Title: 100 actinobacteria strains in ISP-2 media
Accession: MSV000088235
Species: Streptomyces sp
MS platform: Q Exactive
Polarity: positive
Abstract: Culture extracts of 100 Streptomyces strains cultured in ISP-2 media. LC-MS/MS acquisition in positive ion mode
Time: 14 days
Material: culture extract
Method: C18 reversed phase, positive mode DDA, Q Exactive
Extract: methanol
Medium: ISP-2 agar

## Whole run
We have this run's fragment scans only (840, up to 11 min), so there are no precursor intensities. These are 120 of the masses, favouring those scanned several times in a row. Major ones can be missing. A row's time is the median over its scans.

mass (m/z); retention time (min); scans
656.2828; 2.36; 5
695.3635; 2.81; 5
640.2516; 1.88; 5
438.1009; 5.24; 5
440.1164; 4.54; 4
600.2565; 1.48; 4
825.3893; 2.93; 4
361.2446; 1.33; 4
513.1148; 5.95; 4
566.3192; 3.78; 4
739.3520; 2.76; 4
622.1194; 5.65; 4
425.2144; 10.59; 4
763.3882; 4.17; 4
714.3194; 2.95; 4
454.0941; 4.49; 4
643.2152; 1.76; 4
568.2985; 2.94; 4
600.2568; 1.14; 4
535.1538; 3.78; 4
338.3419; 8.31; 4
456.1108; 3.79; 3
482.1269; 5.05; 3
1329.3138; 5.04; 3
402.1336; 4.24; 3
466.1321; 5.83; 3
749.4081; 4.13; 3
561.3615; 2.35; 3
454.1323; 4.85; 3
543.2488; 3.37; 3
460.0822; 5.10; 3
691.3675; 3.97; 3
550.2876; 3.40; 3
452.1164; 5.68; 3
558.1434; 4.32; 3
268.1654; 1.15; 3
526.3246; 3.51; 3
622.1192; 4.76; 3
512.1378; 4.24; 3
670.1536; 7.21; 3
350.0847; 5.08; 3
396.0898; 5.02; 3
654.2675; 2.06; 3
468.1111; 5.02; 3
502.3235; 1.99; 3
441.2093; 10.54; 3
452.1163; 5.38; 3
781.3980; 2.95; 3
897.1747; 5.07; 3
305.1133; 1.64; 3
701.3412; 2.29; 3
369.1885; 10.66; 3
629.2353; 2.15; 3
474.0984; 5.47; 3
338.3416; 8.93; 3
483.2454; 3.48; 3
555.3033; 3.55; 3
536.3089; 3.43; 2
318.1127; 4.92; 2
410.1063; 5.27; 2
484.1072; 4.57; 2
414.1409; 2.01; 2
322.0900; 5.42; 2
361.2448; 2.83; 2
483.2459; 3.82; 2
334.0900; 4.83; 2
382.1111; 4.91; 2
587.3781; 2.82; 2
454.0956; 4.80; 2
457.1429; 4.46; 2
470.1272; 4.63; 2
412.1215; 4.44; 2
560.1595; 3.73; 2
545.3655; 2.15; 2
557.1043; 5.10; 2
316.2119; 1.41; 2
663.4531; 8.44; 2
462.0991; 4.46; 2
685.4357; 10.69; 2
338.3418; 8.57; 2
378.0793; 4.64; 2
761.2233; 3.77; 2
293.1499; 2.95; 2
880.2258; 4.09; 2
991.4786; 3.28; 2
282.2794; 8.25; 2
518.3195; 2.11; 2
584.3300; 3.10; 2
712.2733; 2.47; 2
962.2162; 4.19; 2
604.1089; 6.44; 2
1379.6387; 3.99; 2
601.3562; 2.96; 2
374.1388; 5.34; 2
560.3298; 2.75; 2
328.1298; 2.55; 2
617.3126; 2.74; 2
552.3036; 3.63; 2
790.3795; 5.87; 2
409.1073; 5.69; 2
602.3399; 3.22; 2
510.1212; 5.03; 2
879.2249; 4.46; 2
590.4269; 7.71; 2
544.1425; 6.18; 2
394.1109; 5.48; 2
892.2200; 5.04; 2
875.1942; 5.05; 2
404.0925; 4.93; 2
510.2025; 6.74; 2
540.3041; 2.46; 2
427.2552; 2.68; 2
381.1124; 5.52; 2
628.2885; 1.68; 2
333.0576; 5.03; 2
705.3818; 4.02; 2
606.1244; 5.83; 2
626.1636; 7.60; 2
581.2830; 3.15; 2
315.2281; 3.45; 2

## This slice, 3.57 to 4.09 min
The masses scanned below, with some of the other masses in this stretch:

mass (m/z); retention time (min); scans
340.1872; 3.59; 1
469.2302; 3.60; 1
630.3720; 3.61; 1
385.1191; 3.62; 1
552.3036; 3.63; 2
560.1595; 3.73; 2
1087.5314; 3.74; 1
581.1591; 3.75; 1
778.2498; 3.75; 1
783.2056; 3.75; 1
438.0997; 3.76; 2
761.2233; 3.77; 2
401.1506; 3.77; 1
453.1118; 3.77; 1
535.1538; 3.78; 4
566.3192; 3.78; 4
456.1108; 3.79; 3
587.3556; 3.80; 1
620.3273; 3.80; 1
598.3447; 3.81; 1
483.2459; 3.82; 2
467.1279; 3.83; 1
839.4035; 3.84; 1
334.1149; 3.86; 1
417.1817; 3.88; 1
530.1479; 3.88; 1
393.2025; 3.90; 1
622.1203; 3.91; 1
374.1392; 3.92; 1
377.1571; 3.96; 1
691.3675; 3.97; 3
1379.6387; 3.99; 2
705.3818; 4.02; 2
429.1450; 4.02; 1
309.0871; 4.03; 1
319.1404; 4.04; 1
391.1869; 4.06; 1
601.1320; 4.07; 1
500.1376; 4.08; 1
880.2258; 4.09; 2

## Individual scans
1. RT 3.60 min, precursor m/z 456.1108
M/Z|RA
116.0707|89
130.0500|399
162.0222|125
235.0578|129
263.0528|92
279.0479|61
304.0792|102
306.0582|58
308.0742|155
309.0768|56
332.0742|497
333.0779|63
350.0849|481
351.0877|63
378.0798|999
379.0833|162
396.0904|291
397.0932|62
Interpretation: Precursor loses C2H4O2 to 396.0904. Low-mass fragments fit 130.0500 C5H8NO3+, 116.0707 C5H10NO2+. Formula: undetermined. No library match.

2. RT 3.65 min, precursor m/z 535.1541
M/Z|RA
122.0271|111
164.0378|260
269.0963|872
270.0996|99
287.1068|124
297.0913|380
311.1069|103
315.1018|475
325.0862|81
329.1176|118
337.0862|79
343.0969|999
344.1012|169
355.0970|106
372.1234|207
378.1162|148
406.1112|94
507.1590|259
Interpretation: Precursor loses CO to 507.1590. Candidate ion formulas, none certain: C28H27N2O7S+, score 0.23. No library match.

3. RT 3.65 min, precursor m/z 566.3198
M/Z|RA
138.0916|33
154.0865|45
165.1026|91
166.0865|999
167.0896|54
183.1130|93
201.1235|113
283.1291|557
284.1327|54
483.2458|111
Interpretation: Tentative composition C27H44N5O8+. This scan alone may not settle the call.
Peak formulas, by exact mass: 483.2458 C22H35N4O8+ loss of C5H9N; 283.1291 C13H19N2O5+; 201.1235 C9H17N2O3+; 183.1130 C9H15N2O2+; 166.0865 C9H12NO2+; 165.1026 C9H13N2O+; 154.0865 C8H12NO2+

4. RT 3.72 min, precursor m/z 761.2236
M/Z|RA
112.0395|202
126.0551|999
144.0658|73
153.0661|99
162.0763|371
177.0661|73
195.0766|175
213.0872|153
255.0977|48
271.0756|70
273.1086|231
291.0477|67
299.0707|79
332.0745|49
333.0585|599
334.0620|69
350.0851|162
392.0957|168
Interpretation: Low-mass fragments fit 162.0763 C6H12NO4+, 153.0661 C7H9N2O2+, 144.0658 C6H10NO3+, 126.0551 C6H8NO2+, 112.0395 C5H6NO2+. Formula: undetermined. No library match.

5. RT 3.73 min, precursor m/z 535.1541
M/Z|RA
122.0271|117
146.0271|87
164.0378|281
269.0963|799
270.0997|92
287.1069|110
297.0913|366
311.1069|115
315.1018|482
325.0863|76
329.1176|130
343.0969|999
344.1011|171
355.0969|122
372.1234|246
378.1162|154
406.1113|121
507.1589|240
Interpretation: Precursor loses CO to 507.1589, C5H7NO3 to 406.1113. Candidate ion formulas, none certain: C28H27N2O7S+, score 0.12. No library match.

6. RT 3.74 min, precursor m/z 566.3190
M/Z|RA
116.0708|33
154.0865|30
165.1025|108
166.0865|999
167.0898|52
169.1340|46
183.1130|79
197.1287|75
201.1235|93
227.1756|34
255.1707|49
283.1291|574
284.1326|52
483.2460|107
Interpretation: Ion C27H44N5O8+, likely [M+NH4]+ of C27H40N4O8; structure open. This scan alone may not settle the call.
Peak formulas, by exact mass: 483.2460 C22H35N4O8+ loss of C5H9N; 283.1291 C13H19N2O5+; 255.1707 C13H23N2O3+; 201.1235 C9H17N2O3+; 197.1287 C10H17N2O2+; 183.1130 C9H15N2O2+; 169.1340 C9H17N2O+; 166.0865 C9H12NO2+; 165.1025 C9H13N2O+

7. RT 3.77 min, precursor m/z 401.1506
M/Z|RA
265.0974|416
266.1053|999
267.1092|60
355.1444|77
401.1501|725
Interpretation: Candidate ion formulas, none certain: C24H21N2O4+, score 0.34. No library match.

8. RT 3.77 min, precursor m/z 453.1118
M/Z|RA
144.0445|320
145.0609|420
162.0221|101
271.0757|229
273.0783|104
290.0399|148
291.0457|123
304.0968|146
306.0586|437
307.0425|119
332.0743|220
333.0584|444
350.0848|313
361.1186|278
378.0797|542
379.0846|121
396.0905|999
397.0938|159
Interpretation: Precursor loses C2H5NO2 to 378.0797. Candidate ion formulas, none certain: C23H21N2O6S+, score 0.70. Top candidate: [M+H]+ of C23H20N2O6S. Under C23H21N2O6S+: peaks explained: 396.0905 C21H18NO5S+, 378.0797 C21H16NO4S+, 361.1186 C21H17N2O4+, 350.0848 C20H16NO3S+, 333.0584 C20H13O3S+, 332.0743 C20H14NO2S+, 307.0425 C18H11O3S+, 306.0586 C18H12NO2S+, 304.0968 C19H14NO3+, 162.0221 C5H8NO3S+, 145.0609 C5H9N2O3+, 144.0445 C9H6NO+. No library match.

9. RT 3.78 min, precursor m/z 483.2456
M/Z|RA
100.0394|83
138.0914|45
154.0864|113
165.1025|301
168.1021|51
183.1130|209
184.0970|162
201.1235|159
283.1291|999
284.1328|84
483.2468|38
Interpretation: Tentative composition C22H35N4O8+.
Peak formulas, by exact mass: 483.2468 precursor; 283.1291 C13H19N2O5+; 201.1235 C9H17N2O3+; 184.0970 C9H14NO3+; 183.1130 C9H15N2O2+; 168.1021 C9H14NO2+; 165.1025 C9H13N2O+; 154.0864 C8H12NO2+; 138.0914 C8H12NO+; 100.0394 C4H6NO2+

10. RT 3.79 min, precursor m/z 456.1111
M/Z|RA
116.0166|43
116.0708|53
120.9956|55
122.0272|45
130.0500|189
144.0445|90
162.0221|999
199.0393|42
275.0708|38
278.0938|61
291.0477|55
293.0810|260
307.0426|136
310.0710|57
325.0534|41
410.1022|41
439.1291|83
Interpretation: Candidate ion formulas, none certain: C23H22NO7S+, score 0.56. Top candidate: [M+H]+ of C23H21NO7S. Under C23H22NO7S+: fragment formulas: 325.0534 C18H13O4S+, 310.0710 C17H12NO5+, 307.0426 C18H11O3S+, 293.0810 C18H13O4+, 291.0477 C18H11O2S+, 199.0393 C12H7O3+, 162.0221 C5H8NO3S+, 144.0445 C9H6NO+, 130.0500 C5H8NO3+, 122.0272 C3H8NO2S+, 120.9956 C3H5O3S+, 116.0708 C5H10NO2+, 116.0166 C4H6NOS+. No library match.

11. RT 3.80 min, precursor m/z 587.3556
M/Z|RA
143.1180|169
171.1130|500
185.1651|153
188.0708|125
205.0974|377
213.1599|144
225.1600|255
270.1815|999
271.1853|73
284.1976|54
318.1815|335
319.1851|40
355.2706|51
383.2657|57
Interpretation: Ion C30H47N6O6+, likely [M+H]+ of C30H46N6O6; structure open.
Peak formulas, by exact mass: 383.2657 C19H35N4O4+; 355.2706 C18H35N4O3+; 318.1815 C17H24N3O3+; 284.1976 C14H26N3O3+; 270.1815 C13H24N3O3+; 225.1600 C12H21N2O2+; 213.1599 C11H21N2O2+; 205.0974 C11H13N2O2+; 188.0708 C11H10NO2+; 185.1651 C10H21N2O+; 171.1130 C8H15N2O2+; 143.1180 C7H15N2O+

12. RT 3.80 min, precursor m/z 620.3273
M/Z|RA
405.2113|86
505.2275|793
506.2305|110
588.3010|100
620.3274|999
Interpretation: Precursor loses CH4O to 588.3010. Candidate ion formulas, none certain: C29H50NO13+, score 0.46. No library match.

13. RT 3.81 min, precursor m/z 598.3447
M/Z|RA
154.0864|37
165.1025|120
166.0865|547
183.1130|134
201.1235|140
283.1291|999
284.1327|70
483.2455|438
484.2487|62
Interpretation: Candidate ion formulas, none certain: C28H48N5O9+, score 0.86. Top candidate: [M+H]+ of C28H47N5O9. Under C28H48N5O9+: assigned product ions: 483.2455 C22H35N4O8+, 283.1291 C13H19N2O5+, 201.1235 C9H17N2O3+, 183.1130 C9H15N2O2+, 166.0865 C9H12NO2+, 165.1025 C9H13N2O+. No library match.

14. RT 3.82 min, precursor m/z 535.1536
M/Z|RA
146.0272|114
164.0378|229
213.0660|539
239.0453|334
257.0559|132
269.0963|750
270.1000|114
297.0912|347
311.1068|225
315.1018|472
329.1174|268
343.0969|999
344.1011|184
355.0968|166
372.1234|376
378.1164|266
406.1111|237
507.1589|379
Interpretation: Precursor loses CO to 507.1589, C5H7NO3 to 406.1111. Candidate ion formulas, none certain: C28H27N2O7S+, score 0.39. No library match.

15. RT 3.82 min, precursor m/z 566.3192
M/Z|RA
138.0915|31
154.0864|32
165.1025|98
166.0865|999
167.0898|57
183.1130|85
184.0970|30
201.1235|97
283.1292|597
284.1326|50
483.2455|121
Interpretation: Ion C27H44N5O8+, likely [M+NH4]+ of C27H40N4O8; structure open. This scan alone may not settle the call.
Peak formulas, by exact mass: 483.2455 C22H35N4O8+ loss of C5H9N; 283.1292 C13H19N2O5+; 201.1235 C9H17N2O3+; 183.1130 C9H15N2O2+; 166.0865 C9H12NO2+; 165.1025 C9H13N2O+

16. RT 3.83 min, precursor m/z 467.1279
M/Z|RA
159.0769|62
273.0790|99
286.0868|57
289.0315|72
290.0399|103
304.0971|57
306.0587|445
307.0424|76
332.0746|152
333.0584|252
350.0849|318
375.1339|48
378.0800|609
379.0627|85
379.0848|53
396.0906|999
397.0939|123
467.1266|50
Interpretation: Low-mass fragments fit 159.0769 C6H11N2O3+. Candidate ion formulas, none certain: C24H23N2O6S+, score 0.22. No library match.

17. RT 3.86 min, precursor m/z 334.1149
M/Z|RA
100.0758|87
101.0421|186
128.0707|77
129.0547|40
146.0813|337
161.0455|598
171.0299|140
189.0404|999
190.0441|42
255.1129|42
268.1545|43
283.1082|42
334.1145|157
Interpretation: Tentative composition C14H24NO4S2+.
Peak formulas, by exact mass: 334.1145 precursor; 268.1545 C14H22NO4+ loss of H2S2; 189.0404 C8H13OS2+ loss of C6H11NO3; 171.0299 C8H11S2+ loss of C6H13NO4; 161.0455 C7H13S2+ loss of C7H11NO4; 146.0813 C6H12NO3+ loss of C8H12OS2; 128.0707 C6H10NO2+; 101.0421 C5H9S+; 100.0758 C5H10NO+

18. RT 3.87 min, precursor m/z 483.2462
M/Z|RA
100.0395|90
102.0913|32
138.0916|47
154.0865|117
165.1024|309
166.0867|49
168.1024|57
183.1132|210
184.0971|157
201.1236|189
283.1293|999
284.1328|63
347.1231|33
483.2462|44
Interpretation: Tentative composition C22H35N4O8+.
Peak formulas, by exact mass: 483.2462 precursor; 283.1293 C13H19N2O5+; 201.1236 C9H17N2O3+; 184.0971 C9H14NO3+; 183.1132 C9H15N2O2+; 168.1024 C9H14NO2+; 166.0867 C9H12NO2+; 165.1024 C9H13N2O+; 154.0865 C8H12NO2+; 138.0916 C8H12NO+; 100.0395 C4H6NO2+

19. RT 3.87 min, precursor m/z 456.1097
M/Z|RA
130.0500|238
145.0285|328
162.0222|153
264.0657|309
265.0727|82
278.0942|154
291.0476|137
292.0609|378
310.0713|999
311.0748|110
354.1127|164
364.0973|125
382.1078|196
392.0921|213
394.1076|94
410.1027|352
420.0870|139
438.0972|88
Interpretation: Low-mass fragments fit 130.0500 C5H8NO3+. Candidate ion formulas, none certain: C21H23NNaO7S+, score 0.12. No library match.

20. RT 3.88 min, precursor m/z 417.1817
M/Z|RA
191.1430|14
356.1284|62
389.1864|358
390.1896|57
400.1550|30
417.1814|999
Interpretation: Precursor loses CO to 389.1864. Candidate ion formulas, none certain: C25H25N2O4+, score 0.82. Top candidate: [M+H]+ of C25H24N2O4. Under C25H25N2O4+: fragment formulas: 400.1550 C25H22NO4+, 389.1864 C24H25N2O3+, 356.1284 C23H18NO3+, 191.1430 C13H19O+. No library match.

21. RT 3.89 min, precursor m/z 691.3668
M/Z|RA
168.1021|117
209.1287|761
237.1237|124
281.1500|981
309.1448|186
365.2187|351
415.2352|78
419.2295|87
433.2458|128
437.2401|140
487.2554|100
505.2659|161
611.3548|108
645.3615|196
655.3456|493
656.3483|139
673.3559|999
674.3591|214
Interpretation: Precursor loses H2O to 673.3559, 2 H2O to 655.3456, CH2O2 to 645.3615. Low-mass fragments fit 168.1021 C9H14NO2+. Formula: undetermined. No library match.

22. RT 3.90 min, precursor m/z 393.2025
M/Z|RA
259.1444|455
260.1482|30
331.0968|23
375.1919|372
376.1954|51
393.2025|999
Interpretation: Ion C20H29N2O6+, likely [M+H]+ of C20H28N2O6; structure open. Class: Diazanaphthalenes.
Candidates for C20H28N2O6 [M+H]+, with the chance of each: Hunanamycin A, Cc1cc2c3c(c1C)C(C)(C)CCn3c(=O)c(=O)n2CC(O)C(O)C(O)CO: 0.49; Cc1cc2nc(OCC(O)C(O)C(O)CO)c(=O)n3c2c(c1C)C(C)(C)CC3: 0.17; something else: 0.34
Peak formulas, by exact mass: 393.2025 precursor; 375.1919 C20H27N2O5+ loss of H2O; 259.1444 C15H19N2O2+ loss of C5H10O4

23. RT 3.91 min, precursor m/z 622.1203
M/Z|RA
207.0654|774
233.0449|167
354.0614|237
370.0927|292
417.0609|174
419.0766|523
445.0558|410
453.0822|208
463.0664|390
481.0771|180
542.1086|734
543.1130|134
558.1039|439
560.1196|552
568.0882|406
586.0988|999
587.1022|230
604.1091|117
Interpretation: Ion C30H24NO14+, likely [M+H]+ of C30H23NO14; structure open.
Peak formulas, by exact mass: 604.1091 C30H22NO13+ loss of H2O; 586.0988 C30H20NO12+ loss of 2 H2O; 568.0882 C30H18NO11+ loss of 3 H2O; 560.1196 C29H22NO11+ loss of CH2O3; 558.1039 C29H20NO11+ loss of CH2O2 + H2O; 542.1086 C29H20NO10+ loss of CH4O4; 481.0771 C24H17O11+ loss of C6H7NO3; 463.0664 C24H15O10+ loss of C6H9NO4; 453.0822 C23H17O10+ loss of C7H7NO4; 445.0558 C24H13O9+ loss of C6H11NO5; 419.0766 C23H15O8+; 417.0609 C23H13O8+; 370.0927 C19H16NO7+; 354.0614 C18H12NO7+; 233.0449 C12H9O5+; 207.0654 C11H11O4+

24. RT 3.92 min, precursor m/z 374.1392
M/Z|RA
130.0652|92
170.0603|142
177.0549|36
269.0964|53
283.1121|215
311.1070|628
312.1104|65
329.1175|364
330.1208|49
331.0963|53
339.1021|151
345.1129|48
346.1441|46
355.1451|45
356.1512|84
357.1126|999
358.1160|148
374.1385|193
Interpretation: Tentative composition C23H20NO4+.
Peak formulas, by exact mass: 374.1385 precursor; 357.1126 C23H17O4+ loss of NH3; 346.1441 C22H20NO3+ loss of CO; 345.1129 C22H17O4+ loss of CH3N; 339.1021 C23H15O3+ loss of H2O + NH3; 331.0963 C21H15O4+ loss of C2H5N; 329.1175 C22H17O3+ loss of CH3NO; 311.1070 C22H15O2+ loss of CH5NO2; 283.1121 C21H15O+ loss of C2H5NO3; 269.0964 C20H13O+ loss of C3H7NO3; 170.0603 C11H8NO+; 130.0652 C9H8N+

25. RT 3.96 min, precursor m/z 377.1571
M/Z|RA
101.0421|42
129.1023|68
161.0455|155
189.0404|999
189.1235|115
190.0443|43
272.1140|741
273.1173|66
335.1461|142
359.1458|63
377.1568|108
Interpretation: Ion C16H29N2O4S2+, likely [M+H]+ of C16H28N2O4S2; structure open.
Candidates for C16H28N2O4S2 [M+H]+, with the chance of each: CC(=O)NC(CCCCNC(=O)CCCCC1CCSS1)C(=O)O (in silico): 0.22; something else: 0.78
Peak formulas, by exact mass: 377.1568 precursor; 359.1458 C16H27N2O3S2+ loss of H2O; 335.1461 C14H27N2O3S2+ loss of C2H2O; 272.1140 C13H22NOS2+ loss of C3H7NO3; 189.1235 C8H17N2O3+ loss of C8H12OS2; 189.0404 C8H13OS2+ loss of C8H16N2O3; 161.0455 C7H13S2+; 129.1023 C6H13N2O+; 101.0421 C5H9S+

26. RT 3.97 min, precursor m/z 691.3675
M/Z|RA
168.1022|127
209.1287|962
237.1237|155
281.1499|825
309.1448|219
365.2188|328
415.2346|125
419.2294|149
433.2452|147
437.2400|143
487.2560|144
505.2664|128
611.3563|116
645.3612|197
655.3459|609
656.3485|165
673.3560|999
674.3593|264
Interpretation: Precursor loses H2O to 673.3560, 2 H2O to 655.3459, CH2O2 to 645.3612. Low-mass fragments fit 168.1022 C9H14NO2+. Formula: undetermined. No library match.

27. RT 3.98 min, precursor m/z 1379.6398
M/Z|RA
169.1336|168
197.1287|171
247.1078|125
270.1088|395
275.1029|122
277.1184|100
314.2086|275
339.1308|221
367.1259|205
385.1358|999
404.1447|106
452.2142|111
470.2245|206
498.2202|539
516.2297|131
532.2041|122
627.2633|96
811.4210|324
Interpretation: Low-mass fragments fit 169.1336 C9H17N2O+. Formula: undetermined. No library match.

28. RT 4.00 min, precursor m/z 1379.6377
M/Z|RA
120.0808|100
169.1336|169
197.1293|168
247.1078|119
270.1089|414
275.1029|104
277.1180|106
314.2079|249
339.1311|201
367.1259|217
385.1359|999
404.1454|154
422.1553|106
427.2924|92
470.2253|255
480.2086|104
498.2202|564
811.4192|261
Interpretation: Low-mass fragments fit 169.1336 C9H17N2O+, 120.0808 C8H10N+. Formula: undetermined. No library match.

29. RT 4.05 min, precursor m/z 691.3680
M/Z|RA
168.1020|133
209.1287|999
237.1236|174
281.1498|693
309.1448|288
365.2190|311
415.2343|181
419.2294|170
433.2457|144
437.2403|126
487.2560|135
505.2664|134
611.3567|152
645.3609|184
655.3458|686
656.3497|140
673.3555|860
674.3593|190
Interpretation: Precursor loses 2 H2O to 655.3458. Low-mass fragments fit 168.1020 C9H14NO2+. Formula: undetermined. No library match.

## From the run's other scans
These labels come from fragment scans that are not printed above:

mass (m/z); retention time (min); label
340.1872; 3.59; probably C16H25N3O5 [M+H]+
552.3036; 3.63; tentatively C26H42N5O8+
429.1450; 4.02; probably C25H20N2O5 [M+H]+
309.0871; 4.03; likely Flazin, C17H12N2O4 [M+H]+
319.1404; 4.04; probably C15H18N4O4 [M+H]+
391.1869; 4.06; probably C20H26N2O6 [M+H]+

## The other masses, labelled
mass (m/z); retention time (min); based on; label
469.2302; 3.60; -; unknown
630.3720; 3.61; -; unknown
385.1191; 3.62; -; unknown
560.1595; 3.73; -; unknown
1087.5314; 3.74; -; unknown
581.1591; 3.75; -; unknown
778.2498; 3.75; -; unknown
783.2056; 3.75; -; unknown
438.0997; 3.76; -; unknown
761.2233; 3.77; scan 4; unknown
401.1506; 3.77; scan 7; unknown
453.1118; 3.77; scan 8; unknown
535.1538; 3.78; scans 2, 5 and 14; unknown
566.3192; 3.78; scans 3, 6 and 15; probably C27H40N4O8 [M+NH4]+
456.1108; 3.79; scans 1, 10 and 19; unknown
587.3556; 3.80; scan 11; probably C30H46N6O6 [M+H]+
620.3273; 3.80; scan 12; unknown
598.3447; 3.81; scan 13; unknown
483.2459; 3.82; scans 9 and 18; tentatively C22H35N4O8+
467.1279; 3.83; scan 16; unknown
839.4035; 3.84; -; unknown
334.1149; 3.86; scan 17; tentatively C14H24NO4S2+
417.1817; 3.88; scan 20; unknown
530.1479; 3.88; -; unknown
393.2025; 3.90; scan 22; probably C20H28N2O6 [M+H]+
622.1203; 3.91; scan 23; probably C30H23NO14 [M+H]+
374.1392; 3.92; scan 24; tentatively C23H20NO4+
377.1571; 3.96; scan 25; probably C16H28N2O4S2 [M+H]+
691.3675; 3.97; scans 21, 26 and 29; unknown
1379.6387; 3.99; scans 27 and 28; unknown
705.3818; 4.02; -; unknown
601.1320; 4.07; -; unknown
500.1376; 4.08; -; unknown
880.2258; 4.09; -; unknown